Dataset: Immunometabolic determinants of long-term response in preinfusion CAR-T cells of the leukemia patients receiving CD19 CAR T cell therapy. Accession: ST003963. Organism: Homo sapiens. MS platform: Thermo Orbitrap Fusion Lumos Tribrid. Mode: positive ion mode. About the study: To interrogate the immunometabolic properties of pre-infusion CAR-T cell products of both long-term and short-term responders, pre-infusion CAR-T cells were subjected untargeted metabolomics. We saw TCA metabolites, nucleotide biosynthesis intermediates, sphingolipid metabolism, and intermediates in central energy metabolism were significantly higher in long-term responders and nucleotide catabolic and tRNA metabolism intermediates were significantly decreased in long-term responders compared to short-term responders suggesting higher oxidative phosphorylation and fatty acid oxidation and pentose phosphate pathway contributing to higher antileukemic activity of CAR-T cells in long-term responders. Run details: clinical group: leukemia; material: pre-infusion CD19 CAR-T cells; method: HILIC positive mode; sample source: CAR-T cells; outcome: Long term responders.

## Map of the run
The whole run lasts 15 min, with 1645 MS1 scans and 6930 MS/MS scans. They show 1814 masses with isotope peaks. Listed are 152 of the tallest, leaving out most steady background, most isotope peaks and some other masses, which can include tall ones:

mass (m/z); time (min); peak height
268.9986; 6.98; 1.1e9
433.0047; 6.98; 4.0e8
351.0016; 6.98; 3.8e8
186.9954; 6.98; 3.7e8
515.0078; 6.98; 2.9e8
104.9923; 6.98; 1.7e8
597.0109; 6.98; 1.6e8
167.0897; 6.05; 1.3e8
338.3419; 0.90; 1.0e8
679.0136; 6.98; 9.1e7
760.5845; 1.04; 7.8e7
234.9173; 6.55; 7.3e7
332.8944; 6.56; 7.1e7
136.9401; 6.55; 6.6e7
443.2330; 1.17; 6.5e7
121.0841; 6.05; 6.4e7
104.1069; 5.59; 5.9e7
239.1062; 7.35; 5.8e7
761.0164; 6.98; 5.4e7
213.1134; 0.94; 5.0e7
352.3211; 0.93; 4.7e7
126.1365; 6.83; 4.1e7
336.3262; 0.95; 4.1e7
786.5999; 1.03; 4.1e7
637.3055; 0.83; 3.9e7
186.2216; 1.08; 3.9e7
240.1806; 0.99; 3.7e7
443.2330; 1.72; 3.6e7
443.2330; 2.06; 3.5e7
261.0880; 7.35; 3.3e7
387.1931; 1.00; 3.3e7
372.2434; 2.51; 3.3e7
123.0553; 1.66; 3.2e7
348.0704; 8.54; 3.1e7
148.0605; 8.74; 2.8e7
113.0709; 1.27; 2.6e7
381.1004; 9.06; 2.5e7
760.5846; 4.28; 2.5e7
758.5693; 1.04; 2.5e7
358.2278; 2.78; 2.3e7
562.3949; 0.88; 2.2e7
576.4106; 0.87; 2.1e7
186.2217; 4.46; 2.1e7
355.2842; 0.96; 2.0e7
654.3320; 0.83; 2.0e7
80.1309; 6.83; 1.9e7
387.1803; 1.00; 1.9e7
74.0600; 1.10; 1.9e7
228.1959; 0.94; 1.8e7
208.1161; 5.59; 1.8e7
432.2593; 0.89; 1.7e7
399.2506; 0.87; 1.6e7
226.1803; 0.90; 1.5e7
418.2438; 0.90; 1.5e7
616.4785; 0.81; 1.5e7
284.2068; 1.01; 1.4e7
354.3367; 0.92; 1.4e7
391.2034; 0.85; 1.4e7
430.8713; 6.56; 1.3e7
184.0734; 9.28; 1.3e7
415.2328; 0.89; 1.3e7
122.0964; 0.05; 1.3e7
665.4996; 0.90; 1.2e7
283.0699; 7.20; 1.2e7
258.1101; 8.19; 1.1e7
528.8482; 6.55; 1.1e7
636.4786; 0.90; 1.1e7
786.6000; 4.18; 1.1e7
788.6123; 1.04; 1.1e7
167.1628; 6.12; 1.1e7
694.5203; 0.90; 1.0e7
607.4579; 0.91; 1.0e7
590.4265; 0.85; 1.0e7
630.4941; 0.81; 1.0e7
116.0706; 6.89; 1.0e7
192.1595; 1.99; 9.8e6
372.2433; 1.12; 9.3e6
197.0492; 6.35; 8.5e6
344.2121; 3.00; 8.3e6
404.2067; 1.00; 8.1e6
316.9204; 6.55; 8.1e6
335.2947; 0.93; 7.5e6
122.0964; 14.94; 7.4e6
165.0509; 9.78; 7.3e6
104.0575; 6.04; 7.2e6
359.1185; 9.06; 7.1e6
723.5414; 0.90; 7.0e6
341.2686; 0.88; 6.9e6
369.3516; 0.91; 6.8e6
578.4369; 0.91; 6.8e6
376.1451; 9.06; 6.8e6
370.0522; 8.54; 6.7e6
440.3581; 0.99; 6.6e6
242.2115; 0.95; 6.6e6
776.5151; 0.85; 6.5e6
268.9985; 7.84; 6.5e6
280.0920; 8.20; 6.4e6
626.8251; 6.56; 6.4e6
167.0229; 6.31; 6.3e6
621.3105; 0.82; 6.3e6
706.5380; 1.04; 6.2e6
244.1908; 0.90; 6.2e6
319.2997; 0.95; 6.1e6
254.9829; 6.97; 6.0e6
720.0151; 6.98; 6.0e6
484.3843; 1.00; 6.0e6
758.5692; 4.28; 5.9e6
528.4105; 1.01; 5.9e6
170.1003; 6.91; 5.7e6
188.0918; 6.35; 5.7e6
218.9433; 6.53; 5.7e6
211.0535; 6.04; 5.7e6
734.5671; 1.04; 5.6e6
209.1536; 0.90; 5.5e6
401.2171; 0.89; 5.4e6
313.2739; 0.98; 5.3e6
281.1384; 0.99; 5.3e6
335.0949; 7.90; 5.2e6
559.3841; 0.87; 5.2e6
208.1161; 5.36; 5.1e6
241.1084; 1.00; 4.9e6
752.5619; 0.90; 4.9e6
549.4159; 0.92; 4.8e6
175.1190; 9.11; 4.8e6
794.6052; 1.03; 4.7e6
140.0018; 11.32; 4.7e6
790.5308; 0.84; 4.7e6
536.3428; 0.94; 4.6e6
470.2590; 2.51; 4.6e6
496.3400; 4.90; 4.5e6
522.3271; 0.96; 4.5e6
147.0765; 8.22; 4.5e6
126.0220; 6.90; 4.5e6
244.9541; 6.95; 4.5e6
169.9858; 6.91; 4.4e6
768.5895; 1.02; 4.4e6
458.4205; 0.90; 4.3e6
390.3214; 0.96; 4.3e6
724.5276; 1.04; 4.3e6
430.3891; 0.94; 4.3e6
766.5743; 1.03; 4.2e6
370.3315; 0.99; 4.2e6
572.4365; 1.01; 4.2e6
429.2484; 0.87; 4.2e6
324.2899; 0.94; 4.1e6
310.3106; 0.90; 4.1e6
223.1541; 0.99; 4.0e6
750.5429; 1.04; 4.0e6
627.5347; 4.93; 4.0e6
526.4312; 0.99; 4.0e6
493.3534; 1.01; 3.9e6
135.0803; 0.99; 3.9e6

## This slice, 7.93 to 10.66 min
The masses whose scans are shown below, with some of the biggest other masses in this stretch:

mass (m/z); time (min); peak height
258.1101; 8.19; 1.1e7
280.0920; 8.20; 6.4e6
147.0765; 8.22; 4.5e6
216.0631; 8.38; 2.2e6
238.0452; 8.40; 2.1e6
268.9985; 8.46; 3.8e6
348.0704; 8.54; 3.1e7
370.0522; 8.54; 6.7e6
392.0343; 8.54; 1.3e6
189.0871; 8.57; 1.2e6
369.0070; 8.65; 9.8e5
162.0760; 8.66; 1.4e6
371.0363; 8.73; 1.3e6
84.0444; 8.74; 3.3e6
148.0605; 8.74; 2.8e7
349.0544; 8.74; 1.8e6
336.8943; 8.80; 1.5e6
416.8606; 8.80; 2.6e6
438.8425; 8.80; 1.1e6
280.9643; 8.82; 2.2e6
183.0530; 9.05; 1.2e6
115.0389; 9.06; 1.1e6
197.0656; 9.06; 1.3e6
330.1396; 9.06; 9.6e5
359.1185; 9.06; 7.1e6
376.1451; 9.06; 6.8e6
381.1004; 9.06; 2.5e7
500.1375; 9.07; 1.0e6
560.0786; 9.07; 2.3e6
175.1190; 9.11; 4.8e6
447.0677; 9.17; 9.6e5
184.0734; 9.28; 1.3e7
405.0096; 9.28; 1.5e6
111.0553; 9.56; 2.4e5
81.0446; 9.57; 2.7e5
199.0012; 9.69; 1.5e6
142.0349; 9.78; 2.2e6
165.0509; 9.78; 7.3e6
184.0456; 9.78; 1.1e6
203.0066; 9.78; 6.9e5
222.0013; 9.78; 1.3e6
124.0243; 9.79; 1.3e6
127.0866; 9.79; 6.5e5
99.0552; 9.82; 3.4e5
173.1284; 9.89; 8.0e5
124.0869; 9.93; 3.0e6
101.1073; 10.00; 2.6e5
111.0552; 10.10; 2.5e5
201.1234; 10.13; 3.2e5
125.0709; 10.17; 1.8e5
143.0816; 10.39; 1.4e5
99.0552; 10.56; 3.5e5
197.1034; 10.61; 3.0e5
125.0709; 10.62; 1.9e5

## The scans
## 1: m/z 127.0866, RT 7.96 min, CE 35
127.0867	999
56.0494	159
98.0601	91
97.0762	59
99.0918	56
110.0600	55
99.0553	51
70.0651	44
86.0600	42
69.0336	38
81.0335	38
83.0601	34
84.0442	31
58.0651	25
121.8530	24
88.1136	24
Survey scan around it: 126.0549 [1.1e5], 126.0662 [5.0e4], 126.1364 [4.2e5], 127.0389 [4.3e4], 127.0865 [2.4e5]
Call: Ion formula C6H11N2O+; adduct and structure open.
Peak formulas, by exact mass: 127.0867: C6H11N2O+ precursor; 110.0600: C6H8NO+ (loss of NH3); 99.0918: C5H11N2+ (loss of CO); 99.0553: C4H7N2O+ (loss of C2H4); 98.0601: C5H8NO+ (loss of CH3N); 97.0762: C5H9N2+ (loss of CH2O); 86.0600: C4H8NO+ (loss of C2H3N); 84.0442: C4H6NO+ (loss of C2H5N); 83.0601: C4H7N2+ (loss of C2H4O); 81.0335: C5H5O+ (loss of CH6N2); 70.0651: C4H8N+ (loss of C2H3NO); 69.0336: C4H5O+ (loss of C2H6N2); 58.0651: C3H8N+ (loss of C3H3NO); 56.0494: C3H6N+ (loss of C3H5NO)

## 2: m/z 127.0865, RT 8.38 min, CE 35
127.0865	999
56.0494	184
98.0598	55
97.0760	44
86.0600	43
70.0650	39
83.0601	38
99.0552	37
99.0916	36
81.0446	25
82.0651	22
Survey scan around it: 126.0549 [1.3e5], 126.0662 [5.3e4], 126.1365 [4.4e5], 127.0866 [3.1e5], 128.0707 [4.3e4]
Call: Ion formula C6H11N2O+; adduct and structure open.
Peak formulas, by exact mass: 127.0865: C6H11N2O+ precursor; 99.0916: C5H11N2+ (loss of CO); 99.0552: C4H7N2O+ (loss of C2H4); 98.0598: C5H8NO+ (loss of CH3N); 97.0760: C5H9N2+ (loss of CH2O); 86.0600: C4H8NO+ (loss of C2H3N); 83.0601: C4H7N2+ (loss of C2H4O); 82.0651: C5H8N+ (loss of CH3NO); 81.0446: C4H5N2+ (loss of C2H6O); 70.0650: C4H8N+ (loss of C2H3NO); 56.0494: C3H6N+ (loss of C3H5NO)

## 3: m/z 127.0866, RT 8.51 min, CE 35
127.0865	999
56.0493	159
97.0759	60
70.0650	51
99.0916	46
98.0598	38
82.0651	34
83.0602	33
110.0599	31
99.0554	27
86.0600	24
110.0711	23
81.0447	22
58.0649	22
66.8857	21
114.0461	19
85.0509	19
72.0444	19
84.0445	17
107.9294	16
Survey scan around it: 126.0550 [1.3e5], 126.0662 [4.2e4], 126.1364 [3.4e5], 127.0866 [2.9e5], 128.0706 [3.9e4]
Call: Ion formula C6H11N2O+; adduct and structure open.
Peak formulas, by exact mass: 127.0865: C6H11N2O+ precursor; 110.0599: C6H8NO+ (loss of NH3); 99.0916: C5H11N2+ (loss of CO); 99.0554: C4H7N2O+ (loss of C2H4); 98.0598: C5H8NO+ (loss of CH3N); 97.0759: C5H9N2+ (loss of CH2O); 86.0600: C4H8NO+ (loss of C2H3N); 84.0445: C4H6NO+ (loss of C2H5N); 83.0602: C4H7N2+ (loss of C2H4O); 82.0651: C5H8N+ (loss of CH3NO); 81.0447: C4H5N2+ (loss of C2H6O); 72.0444: C3H6NO+ (loss of C3H5N); 70.0650: C4H8N+ (loss of C2H3NO); 58.0649: C3H8N+ (loss of C3H3NO); 56.0493: C3H6N+ (loss of C3H5NO)

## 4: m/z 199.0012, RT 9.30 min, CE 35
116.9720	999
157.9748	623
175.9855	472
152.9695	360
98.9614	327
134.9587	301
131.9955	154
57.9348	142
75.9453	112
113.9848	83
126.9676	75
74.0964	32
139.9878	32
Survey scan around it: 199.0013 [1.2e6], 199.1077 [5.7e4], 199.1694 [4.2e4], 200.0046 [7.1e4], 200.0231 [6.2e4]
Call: Reads as inorganic or metal-containing ion.

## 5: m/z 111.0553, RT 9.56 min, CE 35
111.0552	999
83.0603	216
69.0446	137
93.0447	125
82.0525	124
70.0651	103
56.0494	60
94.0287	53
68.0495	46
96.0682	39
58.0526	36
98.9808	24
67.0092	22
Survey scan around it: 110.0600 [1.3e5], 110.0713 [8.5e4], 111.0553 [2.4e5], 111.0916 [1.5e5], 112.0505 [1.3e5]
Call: Likely formula C5H6N2O ([M+H]+, ion C5H7N2O+).
Structure candidates for C5H6N2O [M+H]+, most likely first: 1-(1H-imidazol-5-yl)ethanone, CC(=O)c1cnc[nH]1 (0.06); 4-methylpyrimidin-2-ol, Cc1ccnc(=O)[nH]1 (0.04); 4-amino-1H-pyridin-2-one, Nc1cc[nH]c(=O)c1 (0.03); 1,2-diazabicyclo[3.2.0]hept-3-en-6-one, O=C1CN2NC=CC12 (0.03); something else (0.84)
Peak formulas, by exact mass: 111.0552: C5H7N2O+ precursor; 94.0287: C5H4NO+ (loss of NH3); 93.0447: C5H5N2+ (loss of H2O); 83.0603: C4H7N2+ (loss of CO); 69.0446: C3H5N2+ (loss of C2H2O); 68.0495: C4H6N+ (loss of HNCO); 56.0494: C3H6N+ (loss of C2HNO)

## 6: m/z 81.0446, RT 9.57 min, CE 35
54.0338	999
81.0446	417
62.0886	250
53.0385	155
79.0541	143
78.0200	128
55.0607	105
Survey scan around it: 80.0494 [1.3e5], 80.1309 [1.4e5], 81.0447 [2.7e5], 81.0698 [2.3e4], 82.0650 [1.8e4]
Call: Likely formula C4H4N2 ([M+H]+, ion C4H5N2+).
Structure candidates, most likely first: Pyrazine, c1cnccn1 as [M+H]+ (0.44); Pyrimidine, c1cncnc1 as [M+H]+ (0.21); Pyridazine, c1ccnnc1 as [M+H]+ (0.09); 1H-imidazol-5-ylmethanol, OCc1cnc[nH]1 as [M+H-H2O]+ (0.03); something else (0.23)
Peak formulas, by exact mass: 81.0446: C4H5N2+ precursor; 54.0338: C3H4N+ (loss of HCN)

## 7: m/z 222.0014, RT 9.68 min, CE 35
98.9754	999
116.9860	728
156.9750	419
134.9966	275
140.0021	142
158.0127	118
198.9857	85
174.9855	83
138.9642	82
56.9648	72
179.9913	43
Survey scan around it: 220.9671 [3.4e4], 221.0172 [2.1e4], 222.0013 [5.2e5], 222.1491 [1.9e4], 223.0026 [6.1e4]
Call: Reads as inorganic or metal-containing ion.

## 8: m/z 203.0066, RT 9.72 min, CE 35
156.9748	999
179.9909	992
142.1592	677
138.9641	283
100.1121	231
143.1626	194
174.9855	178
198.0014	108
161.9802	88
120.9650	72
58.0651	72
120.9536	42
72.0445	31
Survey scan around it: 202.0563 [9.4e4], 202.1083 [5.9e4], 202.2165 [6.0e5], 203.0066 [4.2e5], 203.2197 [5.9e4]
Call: No confident formula. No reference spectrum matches.

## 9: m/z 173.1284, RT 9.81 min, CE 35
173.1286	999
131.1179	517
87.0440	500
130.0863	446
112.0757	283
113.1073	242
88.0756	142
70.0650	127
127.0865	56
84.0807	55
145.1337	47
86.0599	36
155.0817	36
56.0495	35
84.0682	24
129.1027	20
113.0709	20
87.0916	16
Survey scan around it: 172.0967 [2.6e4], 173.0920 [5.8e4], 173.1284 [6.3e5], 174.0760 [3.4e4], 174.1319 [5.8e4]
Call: Ion formula C8H17N2O2+; adduct and structure open.
Peak formulas, by exact mass: 173.1286: C8H17N2O2+ precursor; 145.1337: C7H17N2O+ (loss of CO); 131.1179: C6H15N2O+ (loss of C2H2O); 130.0863: C6H12NO2+ (loss of C2H5N); 127.0865: C6H11N2O+ (loss of C2H6O); 113.1073: C6H13N2+ (loss of C2H4O2); 112.0757: C6H10NO+ (loss of C2H7NO); 88.0756: C4H10NO+ (loss of C4H7NO); 87.0440: C4H7O2+ (loss of C4H10N2); 86.0599: C4H8NO+ (loss of C4H9NO); 84.0807: C5H10N+ (loss of C3H7NO2); 70.0650: C4H8N+ (loss of C4H9NO2); 56.0495: C3H6N+ (loss of C5H11NO2)

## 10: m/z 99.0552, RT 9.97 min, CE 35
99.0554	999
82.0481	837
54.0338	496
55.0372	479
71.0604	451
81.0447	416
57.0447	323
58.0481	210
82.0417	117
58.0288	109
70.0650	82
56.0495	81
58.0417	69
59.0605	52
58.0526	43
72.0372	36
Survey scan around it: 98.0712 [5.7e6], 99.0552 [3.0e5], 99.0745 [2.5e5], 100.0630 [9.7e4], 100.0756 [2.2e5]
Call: Ion formula C4H7N2O+; adduct and structure open. Possibly formed in the source. The spectrum may be mixed.
Peak formulas, by exact mass: 99.0554: C4H7N2O+ precursor; 81.0447: C4H5N2+ (loss of H2O); 71.0604: C3H7N2+ (loss of CO); 58.0288: C2H4NO+ (loss of C2H3N); 57.0447: C2H5N2+ (loss of C2H2O); 56.0495: C3H6N+ (loss of HNCO); 54.0338: C3H4N+ (loss of CH3NO)

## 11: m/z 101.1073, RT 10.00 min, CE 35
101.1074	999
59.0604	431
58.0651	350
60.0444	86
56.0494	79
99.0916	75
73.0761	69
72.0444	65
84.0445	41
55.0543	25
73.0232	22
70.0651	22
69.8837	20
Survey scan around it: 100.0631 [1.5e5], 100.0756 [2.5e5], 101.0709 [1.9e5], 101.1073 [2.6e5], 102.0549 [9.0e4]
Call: Likely formula C5H12N2 ([M+H]+, ion C5H13N2+).
Structure candidates for C5H12N2 [M+H]+, most likely first: N-Methylpiperazine, CN1CCNCC1 (0.35); 1,4-Diazacycloheptane, C1CNCCNC1 (0.06); something else (0.59)
Peak formulas, by exact mass: 101.1074: C5H13N2+ precursor; 73.0761: C3H9N2+ (loss of C2H4); 70.0651: C4H8N+ (loss of CH5N); 59.0604: C2H7N2+ (loss of C3H6); 58.0651: C3H8N+ (loss of C2H5N); 56.0494: C3H6N+ (loss of C2H7N); 55.0543: C4H7+ (loss of CH6N2)

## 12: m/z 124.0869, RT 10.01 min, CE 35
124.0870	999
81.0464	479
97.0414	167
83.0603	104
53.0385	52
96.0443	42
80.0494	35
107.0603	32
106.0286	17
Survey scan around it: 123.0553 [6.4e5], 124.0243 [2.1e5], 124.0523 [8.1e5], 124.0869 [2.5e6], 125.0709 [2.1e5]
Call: Likely formula C6H9N3 ([M+H]+, ion C6H10N3+).

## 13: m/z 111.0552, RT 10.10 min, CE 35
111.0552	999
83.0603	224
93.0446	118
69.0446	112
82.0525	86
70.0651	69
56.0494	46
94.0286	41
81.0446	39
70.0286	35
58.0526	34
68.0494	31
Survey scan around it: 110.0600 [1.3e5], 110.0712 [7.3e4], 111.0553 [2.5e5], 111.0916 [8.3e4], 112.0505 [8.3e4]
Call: Likely formula C5H6N2O ([M+H]+, ion C5H7N2O+).
Structure candidates for C5H6N2O [M+H]+, most likely first: 1-(1H-imidazol-5-yl)ethanone, CC(=O)c1cnc[nH]1 (0.06); 4-methylpyrimidin-2-ol, Cc1ccnc(=O)[nH]1 (0.04); 4-amino-1H-pyridin-2-one, Nc1cc[nH]c(=O)c1 (0.03); 1,2-diazabicyclo[3.2.0]hept-3-en-6-one, O=C1CN2NC=CC12 (0.03); something else (0.84)
Peak formulas, by exact mass: 111.0552: C5H7N2O+ precursor; 94.0286: C5H4NO+ (loss of NH3); 93.0446: C5H5N2+ (loss of H2O); 83.0603: C4H7N2+ (loss of CO); 81.0446: C4H5N2+ (loss of CH2O); 70.0286: C3H4NO+ (loss of C2H3N); 69.0446: C3H5N2+ (loss of C2H2O); 68.0494: C4H6N+ (loss of HNCO); 56.0494: C3H6N+ (loss of C2HNO)

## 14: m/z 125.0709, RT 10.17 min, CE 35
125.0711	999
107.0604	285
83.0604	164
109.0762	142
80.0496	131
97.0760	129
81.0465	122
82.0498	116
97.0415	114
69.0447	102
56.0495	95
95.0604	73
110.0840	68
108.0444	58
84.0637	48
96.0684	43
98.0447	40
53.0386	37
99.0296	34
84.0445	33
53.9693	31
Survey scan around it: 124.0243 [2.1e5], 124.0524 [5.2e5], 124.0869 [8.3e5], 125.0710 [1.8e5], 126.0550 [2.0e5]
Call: Ion formula C6H9N2O+; adduct and structure open.
Structure candidates for C6H8N2O [M+H]+, most likely first: Cn1cnc(CC=O)c1 (0.39); 2,4-diaminophenol, Nc1ccc(O)c(N)c1 (0.09); something else (0.52)
Peak formulas, by exact mass: 125.0711: C6H9N2O+ precursor; 108.0444: C6H6NO+ (loss of NH3); 107.0604: C6H7N2+ (loss of H2O); 97.0760: C5H9N2+ (loss of CO); 95.0604: C5H7N2+ (loss of CH2O); 84.0445: C4H6NO+ (loss of C2H3N); 83.0604: C4H7N2+ (loss of C2H2O); 80.0496: C5H6N+ (loss of CH3NO); 69.0447: C3H5N2+ (loss of C3H4O); 56.0495: C3H6N+ (loss of C3H3NO); 53.0386: C4H5+ (loss of C2H4N2O)

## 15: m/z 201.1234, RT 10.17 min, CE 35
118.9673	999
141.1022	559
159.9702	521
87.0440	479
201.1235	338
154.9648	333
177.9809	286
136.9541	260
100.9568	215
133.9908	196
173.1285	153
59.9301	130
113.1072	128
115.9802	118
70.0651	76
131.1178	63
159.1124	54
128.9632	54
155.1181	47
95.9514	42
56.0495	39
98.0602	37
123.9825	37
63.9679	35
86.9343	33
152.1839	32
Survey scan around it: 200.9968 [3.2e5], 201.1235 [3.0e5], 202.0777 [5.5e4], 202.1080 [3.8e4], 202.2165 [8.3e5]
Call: Ion formula probably C9H17N2O3+. Some main peaks are unassigned, so the spectrum may be mixed. The spectrum may be mixed.

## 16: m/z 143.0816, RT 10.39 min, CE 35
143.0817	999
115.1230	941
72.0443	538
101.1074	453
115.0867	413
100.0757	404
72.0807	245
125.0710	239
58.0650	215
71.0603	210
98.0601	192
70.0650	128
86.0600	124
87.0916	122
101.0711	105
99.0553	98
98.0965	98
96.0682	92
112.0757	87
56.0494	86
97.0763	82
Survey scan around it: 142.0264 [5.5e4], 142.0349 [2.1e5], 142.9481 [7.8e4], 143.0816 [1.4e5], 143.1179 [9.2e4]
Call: Ion formula C6H11N2O2+; adduct and structure open. The spectrum may be mixed.
Peak formulas, by exact mass: 143.0817: C6H11N2O2+ precursor; 125.0710: C6H9N2O+ (loss of H2O); 115.0867: C5H11N2O+ (loss of CO); 101.0711: C4H9N2O+ (loss of C2H2O); 100.0757: C5H10NO+ (loss of HNCO); 99.0553: C4H7N2O+ (loss of C2H4O); 98.0601: C5H8NO+ (loss of CH3NO); 97.0763: C5H9N2+ (loss of CH2O2); 87.0916: C4H11N2+ (loss of C2O2); 86.0600: C4H8NO+ (loss of C2H3NO); 72.0807: C4H10N+ (loss of C2HNO2); 72.0443: C3H6NO+ (loss of C3H5NO); 71.0603: C3H7N2+ (loss of C3H4O2); 70.0650: C4H8N+ (loss of C2H3NO2); 58.0650: C3H8N+ (loss of C3H3NO2); 56.0494: C3H6N+ (loss of C3H5NO2)

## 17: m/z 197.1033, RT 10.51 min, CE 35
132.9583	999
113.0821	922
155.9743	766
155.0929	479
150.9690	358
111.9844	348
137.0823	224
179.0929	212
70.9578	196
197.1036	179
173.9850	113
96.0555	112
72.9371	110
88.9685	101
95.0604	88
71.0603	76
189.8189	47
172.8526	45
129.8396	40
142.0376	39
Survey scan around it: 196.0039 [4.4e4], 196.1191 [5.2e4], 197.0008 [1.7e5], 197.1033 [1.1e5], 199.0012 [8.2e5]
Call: Ion formula C8H13N4O2+; adduct and structure open. This ion alone may not settle the call. Some main peaks are unassigned, so the spectrum may be mixed. The spectrum may be mixed.

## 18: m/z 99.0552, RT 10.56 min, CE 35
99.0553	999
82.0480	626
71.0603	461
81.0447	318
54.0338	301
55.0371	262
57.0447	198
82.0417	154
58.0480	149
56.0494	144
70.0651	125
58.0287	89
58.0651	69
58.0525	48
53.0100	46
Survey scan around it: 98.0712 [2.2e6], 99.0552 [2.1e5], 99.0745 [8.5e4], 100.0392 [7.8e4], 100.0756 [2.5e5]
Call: Likely formula C4H6N2O ([M+H]+, ion C4H7N2O+). The spectrum may be mixed.
Peak formulas, by exact mass: 99.0553: C4H7N2O+ precursor; 81.0447: C4H5N2+ (loss of H2O); 71.0603: C3H7N2+ (loss of CO); 58.0287: C2H4NO+ (loss of C2H3N); 57.0447: C2H5N2+ (loss of C2H2O); 56.0494: C3H6N+ (loss of HNCO); 54.0338: C3H4N+ (loss of CH3NO)

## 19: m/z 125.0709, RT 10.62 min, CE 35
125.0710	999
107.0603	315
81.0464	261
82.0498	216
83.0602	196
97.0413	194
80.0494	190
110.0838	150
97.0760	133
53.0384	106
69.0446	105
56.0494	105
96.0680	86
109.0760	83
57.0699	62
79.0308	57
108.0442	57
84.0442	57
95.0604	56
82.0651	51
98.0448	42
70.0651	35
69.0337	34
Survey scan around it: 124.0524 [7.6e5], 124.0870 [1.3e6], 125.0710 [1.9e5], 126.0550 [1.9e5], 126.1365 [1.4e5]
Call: Likely formula C6H8N2O ([M+H]+, ion C6H9N2O+). The spectrum may be mixed.
Peak formulas, by exact mass: 125.0710: C6H9N2O+ precursor; 108.0442: C6H6NO+ (loss of NH3); 107.0603: C6H7N2+ (loss of H2O); 97.0760: C5H9N2+ (loss of CO); 95.0604: C5H7N2+ (loss of CH2O); 84.0442: C4H6NO+ (loss of C2H3N); 83.0602: C4H7N2+ (loss of C2H2O); 82.0651: C5H8N+ (loss of HNCO); 80.0494: C5H6N+ (loss of CH3NO); 70.0651: C4H8N+ (loss of C2HNO); 69.0446: C3H5N2+ (loss of C3H4O); 69.0337: C4H5O+ (loss of C2H4N2); 57.0699: C4H9+ (loss of C2N2O); 56.0494: C3H6N+ (loss of C3H3NO); 53.0384: C4H5+ (loss of C2H4N2O)

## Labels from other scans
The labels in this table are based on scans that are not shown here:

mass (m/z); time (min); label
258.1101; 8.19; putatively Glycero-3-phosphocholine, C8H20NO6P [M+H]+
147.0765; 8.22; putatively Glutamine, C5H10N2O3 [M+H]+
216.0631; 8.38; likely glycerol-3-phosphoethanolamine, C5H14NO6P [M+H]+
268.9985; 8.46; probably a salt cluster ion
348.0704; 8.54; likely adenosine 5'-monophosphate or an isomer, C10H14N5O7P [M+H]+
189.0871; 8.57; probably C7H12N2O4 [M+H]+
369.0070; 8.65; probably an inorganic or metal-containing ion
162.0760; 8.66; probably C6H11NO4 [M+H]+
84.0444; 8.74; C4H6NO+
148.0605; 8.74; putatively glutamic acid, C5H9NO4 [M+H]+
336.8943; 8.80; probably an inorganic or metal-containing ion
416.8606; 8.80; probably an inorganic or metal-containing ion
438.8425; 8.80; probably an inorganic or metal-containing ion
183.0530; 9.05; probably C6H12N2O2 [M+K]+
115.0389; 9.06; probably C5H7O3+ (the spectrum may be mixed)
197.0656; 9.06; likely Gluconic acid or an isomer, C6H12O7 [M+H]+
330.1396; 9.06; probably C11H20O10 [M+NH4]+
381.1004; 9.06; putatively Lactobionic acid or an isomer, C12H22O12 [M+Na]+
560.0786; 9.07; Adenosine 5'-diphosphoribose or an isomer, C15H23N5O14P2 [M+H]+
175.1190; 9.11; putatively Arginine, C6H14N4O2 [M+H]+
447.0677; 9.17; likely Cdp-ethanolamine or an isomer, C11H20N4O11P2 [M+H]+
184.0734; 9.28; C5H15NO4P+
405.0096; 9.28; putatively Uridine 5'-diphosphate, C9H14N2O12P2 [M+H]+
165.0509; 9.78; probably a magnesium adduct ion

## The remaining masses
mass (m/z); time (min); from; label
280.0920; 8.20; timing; probably [M+Na]+ of the molecule that gives 258.1101 (putatively Glycero-3-phosphocholine)
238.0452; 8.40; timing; probably [M+Na]+ of the molecule that gives 216.0631 (likely glycerol-3-phosphoethanolamine)
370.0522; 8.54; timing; probably [M+Na]+ of the molecule that gives 348.0704 (likely adenosine 5'-monophosphate or an isomer)
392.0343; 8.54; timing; probably [M+2Na-H]+ of the molecule that gives 348.0704 (likely adenosine 5'-monophosphate or an isomer)
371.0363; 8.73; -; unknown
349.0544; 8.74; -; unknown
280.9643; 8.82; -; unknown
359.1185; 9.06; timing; probably [M+H]+ of the molecule that gives 381.1004 (putatively Lactobionic acid or an isomer)
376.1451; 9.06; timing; probably [M+NH4]+ of the molecule that gives 381.1004 (putatively Lactobionic acid or an isomer)
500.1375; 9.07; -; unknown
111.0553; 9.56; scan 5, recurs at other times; probably C5H6N2O [M+H]+ (perhaps background, or a peak's tail)
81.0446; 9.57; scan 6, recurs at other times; probably C4H4N2 [M+H]+ (perhaps background, or a peak's tail)
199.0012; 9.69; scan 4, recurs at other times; probably an inorganic or metal-containing ion (perhaps background, or a peak's tail)
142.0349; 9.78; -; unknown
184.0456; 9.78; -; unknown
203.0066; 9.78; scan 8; unknown
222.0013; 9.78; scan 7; probably an inorganic or metal-containing ion
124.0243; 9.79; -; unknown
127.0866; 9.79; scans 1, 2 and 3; C6H11N2O+
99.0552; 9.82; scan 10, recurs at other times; probably C4H7N2O+ (the spectrum may be mixed) (perhaps background, or a peak's tail)
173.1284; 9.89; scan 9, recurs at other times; C8H17N2O2+ (perhaps background, or a peak's tail)
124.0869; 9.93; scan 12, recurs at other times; probably C6H9N3 [M+H]+ (perhaps background, or a peak's tail)
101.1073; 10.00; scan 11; probably C5H12N2 [M+H]+
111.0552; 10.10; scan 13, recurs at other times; probably C5H6N2O [M+H]+ (perhaps background, or a peak's tail)
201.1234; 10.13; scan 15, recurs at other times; tentatively C9H17N2O3+ (the spectrum may be mixed) (perhaps background, or a peak's tail)
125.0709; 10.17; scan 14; C6H9N2O+
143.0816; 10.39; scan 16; C6H11N2O2+ (the spectrum may be mixed)
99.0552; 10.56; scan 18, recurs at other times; probably C4H6N2O [M+H]+ (the spectrum may be mixed) (perhaps background, or a peak's tail)
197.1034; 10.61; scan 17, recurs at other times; probably C8H13N4O2+ (the spectrum may be mixed) (perhaps background, or a peak's tail)
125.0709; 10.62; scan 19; probably C6H8N2O [M+H]+ (the spectrum may be mixed)

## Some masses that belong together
- At 8.19 min, 2 masses probably come from one molecule, putatively Glycero-3-phosphocholine (C8H20NO6P): 258.1101 [M+H]+ and 280.0920 [M+Na]+.
- At 8.38 min, 2 masses probably come from one molecule, likely glycerol-3-phosphoethanolamine (C5H14NO6P): 216.0631 [M+H]+ and 238.0452 [M+Na]+.
- At 8.54 min, 3 masses probably come from one molecule, likely adenosine 5'-monophosphate or an isomer (C10H14N5O7P): 348.0704 [M+H]+, 370.0522 [M+Na]+ and 392.0343 [M+2Na-H]+.
- At 9.06 min, 3 masses probably come from one molecule, putatively Lactobionic acid or an isomer (C12H22O12): 381.1004 [M+Na]+, 359.1185 [M+H]+ and 376.1451 [M+NH4]+.